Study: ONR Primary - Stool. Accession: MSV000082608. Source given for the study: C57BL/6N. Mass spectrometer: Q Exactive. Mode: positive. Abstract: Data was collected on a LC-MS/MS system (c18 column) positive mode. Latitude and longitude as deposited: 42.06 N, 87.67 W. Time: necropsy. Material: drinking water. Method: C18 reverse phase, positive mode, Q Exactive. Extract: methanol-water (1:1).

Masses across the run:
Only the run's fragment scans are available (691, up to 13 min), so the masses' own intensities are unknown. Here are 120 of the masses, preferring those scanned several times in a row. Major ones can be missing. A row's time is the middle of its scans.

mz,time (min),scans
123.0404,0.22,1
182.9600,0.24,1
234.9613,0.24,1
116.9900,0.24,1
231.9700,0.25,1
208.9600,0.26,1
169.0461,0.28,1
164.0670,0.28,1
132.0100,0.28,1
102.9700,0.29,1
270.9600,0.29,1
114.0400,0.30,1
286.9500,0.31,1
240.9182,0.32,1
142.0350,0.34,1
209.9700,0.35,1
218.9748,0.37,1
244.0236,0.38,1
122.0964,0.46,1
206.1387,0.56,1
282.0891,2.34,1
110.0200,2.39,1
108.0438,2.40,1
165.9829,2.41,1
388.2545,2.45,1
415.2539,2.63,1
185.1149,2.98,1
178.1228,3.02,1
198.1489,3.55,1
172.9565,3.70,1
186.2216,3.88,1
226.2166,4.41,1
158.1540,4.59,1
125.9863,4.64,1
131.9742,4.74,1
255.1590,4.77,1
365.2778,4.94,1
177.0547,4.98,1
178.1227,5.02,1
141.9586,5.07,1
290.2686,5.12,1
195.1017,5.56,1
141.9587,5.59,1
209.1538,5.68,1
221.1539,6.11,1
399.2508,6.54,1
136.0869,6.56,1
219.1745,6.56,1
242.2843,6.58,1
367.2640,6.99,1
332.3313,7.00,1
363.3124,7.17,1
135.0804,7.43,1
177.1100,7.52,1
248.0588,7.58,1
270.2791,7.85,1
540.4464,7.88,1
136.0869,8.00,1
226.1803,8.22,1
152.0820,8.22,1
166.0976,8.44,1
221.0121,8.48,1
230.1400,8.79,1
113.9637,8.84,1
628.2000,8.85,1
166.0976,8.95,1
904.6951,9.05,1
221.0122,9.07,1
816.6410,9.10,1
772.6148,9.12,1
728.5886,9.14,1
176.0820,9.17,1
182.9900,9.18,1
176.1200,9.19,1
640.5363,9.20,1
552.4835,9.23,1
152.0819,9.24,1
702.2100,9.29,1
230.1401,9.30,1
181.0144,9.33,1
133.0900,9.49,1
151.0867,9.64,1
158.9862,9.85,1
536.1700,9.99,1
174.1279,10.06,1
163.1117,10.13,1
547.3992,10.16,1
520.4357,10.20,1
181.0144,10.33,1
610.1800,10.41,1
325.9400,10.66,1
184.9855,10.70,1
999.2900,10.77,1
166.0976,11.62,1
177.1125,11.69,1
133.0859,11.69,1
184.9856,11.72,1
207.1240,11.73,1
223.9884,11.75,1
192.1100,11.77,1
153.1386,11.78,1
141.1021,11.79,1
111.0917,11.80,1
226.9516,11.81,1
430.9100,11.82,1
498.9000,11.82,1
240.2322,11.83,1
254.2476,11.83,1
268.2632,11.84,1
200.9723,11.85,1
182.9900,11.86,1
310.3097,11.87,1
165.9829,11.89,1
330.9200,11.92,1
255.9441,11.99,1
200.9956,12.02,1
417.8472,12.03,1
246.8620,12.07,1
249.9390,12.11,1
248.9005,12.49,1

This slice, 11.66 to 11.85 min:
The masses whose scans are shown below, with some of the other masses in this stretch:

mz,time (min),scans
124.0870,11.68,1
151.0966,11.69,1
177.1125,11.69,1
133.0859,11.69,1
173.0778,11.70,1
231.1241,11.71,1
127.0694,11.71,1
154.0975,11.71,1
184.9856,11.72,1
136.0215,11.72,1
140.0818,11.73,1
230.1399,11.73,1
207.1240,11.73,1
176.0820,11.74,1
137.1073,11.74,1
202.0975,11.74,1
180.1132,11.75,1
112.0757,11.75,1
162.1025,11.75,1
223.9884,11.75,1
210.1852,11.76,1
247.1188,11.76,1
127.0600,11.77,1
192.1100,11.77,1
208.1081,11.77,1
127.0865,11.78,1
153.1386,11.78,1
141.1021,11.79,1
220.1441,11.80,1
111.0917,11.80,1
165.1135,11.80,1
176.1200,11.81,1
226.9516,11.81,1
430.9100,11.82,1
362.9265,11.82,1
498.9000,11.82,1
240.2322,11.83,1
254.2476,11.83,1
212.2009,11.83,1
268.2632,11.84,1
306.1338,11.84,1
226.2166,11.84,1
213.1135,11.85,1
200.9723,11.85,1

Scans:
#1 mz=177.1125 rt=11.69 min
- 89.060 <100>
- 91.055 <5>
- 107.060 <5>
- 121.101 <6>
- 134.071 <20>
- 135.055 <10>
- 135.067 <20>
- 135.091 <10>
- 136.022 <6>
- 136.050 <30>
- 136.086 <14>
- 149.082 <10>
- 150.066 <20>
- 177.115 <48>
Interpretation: Best ion formula, uncertain: C8H17O4+.

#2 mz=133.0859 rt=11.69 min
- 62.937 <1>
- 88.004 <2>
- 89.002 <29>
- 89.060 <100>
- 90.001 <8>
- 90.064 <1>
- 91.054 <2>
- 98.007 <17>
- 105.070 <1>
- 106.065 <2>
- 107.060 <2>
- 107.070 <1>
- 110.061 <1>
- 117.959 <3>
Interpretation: Likely Paraldehyde, CC1OC(C)OC(C)O1 (C6H12O3, [M+H]+). (p = 0.71).
Candidates for C6H12O3 [M+H]+, with the chance of each: Paraldehyde, CC1OC(C)OC(C)O1 71%; 9-Crown-3, C1COCCOCCO1 8%; none of these 21%

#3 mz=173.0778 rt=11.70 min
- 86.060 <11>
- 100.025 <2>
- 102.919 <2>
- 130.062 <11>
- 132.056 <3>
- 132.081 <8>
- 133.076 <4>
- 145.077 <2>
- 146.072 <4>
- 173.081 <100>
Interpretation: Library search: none. No confident formula.

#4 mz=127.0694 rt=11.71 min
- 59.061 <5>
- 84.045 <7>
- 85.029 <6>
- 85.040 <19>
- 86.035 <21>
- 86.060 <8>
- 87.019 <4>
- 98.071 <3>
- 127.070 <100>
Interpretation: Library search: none. No confident formula.

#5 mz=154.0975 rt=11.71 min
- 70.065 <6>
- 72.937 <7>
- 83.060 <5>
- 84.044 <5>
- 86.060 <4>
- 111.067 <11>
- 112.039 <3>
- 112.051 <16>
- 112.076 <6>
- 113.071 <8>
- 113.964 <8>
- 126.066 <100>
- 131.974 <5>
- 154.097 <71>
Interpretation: Assigned ions: 126.066 C5H8N3O+, 112.051 C4H6N3O+. C7H12N3O+; most likely C7H11N3O as [M+H]+. No structure assigned. (p = 0.77).
Candidates for C7H11N3O [M+H]+, with the chance of each: 4-ethoxy-6-methylpyrimidin-2-amine, CCOc1cc(C)nc(N)n1 12%; none of these 88%

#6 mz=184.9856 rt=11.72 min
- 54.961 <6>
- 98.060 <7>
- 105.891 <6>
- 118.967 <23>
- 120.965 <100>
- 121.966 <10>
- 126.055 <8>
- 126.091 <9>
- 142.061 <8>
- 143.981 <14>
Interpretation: Likely inorganic or metal-containing ion. (p = 0.80)

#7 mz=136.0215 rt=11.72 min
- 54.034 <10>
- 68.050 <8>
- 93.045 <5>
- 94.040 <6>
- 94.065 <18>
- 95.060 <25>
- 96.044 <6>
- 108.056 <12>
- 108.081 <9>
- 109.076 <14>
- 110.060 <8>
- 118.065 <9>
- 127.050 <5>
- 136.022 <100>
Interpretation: Best ion formula, uncertain: C7H6NS+. The call may need more than this one scan.

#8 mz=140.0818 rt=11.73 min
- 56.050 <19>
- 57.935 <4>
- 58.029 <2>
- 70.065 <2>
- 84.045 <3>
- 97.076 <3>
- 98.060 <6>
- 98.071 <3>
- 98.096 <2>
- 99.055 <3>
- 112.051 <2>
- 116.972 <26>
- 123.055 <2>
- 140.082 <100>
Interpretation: C6H10N3O+; most likely C6H9N3O as [M+H]+. No structure assigned. A better scan would help confirm this. (p = 0.77)

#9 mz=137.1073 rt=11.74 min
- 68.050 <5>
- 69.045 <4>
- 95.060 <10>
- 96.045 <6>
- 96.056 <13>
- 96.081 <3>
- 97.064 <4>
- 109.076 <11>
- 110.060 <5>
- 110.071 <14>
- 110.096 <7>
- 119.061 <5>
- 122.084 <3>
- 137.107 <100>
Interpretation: Composition C8H13N2+; not identified further.

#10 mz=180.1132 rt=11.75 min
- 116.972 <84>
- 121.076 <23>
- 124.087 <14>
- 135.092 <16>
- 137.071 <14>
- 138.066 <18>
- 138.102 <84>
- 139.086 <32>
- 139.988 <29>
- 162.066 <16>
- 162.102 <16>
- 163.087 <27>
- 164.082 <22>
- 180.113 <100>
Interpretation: Assigned product ions: 139.086 C7H11N2O+, 138.102 C7H12N3+. Best ion formula, uncertain: C9H14N3O+. (p = 0.81)

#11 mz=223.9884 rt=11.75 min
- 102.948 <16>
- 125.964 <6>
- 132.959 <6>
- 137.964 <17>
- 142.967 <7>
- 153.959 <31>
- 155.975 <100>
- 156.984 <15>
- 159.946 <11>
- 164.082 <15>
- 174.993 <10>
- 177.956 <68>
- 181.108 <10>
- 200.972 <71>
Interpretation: Likely inorganic or metal-containing ion. (p = 0.80)

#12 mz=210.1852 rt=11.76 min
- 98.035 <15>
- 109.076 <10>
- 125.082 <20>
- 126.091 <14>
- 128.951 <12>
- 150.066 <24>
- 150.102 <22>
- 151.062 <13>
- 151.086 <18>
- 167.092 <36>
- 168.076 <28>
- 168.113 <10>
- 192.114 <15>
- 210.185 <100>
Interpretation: Best ion formula, uncertain: C13H24NO+. The call may need more than this one scan. Much of the strong signal is not assigned to this ion.

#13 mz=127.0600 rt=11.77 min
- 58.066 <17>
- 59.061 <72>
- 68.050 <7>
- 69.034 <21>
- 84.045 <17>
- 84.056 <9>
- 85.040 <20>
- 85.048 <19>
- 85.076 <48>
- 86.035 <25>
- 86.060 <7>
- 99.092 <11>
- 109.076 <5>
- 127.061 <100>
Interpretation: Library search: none. No confident formula. By mass alone: 85.040 C3H5N2O+, 84.056 C3H6N3+, 84.045 C4H6NO+, 59.061 C2H7N2+, 58.066 C3H8N+.

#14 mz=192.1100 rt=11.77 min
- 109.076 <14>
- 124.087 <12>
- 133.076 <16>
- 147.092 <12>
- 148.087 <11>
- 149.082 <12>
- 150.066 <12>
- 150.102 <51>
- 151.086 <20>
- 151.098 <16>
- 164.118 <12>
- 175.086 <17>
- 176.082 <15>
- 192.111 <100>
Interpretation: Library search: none. No confident formula. By mass alone: 151.098 C7H11N4+, 150.102 C8H12N3+, 149.082 C7H9N4+, 124.087 C6H10N3+, 109.076 C6H9N2+.

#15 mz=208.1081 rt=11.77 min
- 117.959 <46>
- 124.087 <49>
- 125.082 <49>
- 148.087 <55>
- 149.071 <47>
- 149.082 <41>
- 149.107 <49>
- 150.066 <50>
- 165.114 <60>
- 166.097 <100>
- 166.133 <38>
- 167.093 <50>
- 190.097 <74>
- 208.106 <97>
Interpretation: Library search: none. No confident formula. Mass differences fit H2O to 190.097, C2H2O to 166.097, C2H4O2 to 148.087. By mass alone: 167.093 C7H11N4O+, 166.097 C8H12N3O+, 149.107 C9H13N2+, 148.087 C8H10N3+, 124.087 C6H10N3+.

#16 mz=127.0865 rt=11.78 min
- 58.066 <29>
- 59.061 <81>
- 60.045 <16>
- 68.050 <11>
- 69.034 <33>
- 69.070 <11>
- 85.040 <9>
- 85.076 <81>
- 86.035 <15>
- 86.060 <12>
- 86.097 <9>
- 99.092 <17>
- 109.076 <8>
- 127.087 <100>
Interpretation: Assigned ions: 99.092 C5H11N2+, 85.076 C4H9N2+, 69.034 C4H5O+, 60.045 C2H6NO+, 59.061 C2H7N2+, 58.066 C3H8N+. Composition C6H11N2O+; not identified further. (p = 1.00)

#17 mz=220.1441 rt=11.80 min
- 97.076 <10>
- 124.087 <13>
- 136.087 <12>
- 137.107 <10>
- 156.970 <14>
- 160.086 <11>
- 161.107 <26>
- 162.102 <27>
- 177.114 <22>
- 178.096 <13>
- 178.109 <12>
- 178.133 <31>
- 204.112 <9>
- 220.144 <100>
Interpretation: Best ion formula, uncertain: C12H18N3O+. The call may need more than this one scan. (p = 0.53)

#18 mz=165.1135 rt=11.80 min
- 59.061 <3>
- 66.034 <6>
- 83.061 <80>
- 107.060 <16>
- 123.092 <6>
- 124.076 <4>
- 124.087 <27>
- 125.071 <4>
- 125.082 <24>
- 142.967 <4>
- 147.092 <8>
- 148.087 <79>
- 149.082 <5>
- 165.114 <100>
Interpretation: Composition C8H13N4+; not identified further. (p = 1.00)

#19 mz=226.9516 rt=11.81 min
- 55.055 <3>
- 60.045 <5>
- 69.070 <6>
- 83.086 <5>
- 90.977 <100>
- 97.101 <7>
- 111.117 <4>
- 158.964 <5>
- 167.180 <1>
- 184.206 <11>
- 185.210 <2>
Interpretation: Likely salt cluster ion. (p = 0.95)

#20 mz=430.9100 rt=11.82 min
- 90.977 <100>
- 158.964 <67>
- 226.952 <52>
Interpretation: Likely salt cluster ion. (p = 0.80)

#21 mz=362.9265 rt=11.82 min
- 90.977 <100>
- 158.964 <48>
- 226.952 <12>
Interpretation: Likely salt cluster ion. (p = 0.94)

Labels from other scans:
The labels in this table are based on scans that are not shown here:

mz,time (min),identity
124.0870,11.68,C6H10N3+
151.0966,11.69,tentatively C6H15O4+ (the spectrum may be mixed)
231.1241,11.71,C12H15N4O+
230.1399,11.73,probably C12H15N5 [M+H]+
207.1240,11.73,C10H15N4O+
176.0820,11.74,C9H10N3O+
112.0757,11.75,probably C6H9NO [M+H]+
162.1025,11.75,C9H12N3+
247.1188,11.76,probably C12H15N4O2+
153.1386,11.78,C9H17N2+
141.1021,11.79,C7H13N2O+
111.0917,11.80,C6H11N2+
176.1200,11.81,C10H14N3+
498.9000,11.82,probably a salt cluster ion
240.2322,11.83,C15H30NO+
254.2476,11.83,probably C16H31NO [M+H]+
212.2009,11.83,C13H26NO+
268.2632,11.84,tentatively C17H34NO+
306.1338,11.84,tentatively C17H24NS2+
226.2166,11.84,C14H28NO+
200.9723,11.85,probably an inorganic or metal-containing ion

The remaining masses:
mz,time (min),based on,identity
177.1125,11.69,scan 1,tentatively C8H17O4+
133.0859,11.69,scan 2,"likely Paraldehyde, C6H12O3 [M+H]+"
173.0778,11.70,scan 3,unassigned
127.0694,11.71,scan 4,unassigned
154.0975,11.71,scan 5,probably C7H11N3O [M+H]+
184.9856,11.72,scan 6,probably an inorganic or metal-containing ion
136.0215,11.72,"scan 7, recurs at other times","tentatively C7H6NS+ (perhaps background, or a peak's tail)"
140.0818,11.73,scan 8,probably C6H9N3O [M+H]+
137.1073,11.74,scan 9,probably C8H13N2+
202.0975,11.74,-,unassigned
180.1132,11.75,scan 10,tentatively C9H14N3O+
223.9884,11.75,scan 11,probably an inorganic or metal-containing ion
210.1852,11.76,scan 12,tentatively C13H24NO+ (the spectrum may be mixed)
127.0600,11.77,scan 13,unassigned
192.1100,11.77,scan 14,unassigned
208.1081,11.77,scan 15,unassigned
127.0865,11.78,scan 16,C6H11N2O+
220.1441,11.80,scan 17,tentatively C12H18N3O+
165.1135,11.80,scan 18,C8H13N4+
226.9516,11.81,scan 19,probably a salt cluster ion
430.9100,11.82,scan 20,probably a salt cluster ion
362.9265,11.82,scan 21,probably a salt cluster ion
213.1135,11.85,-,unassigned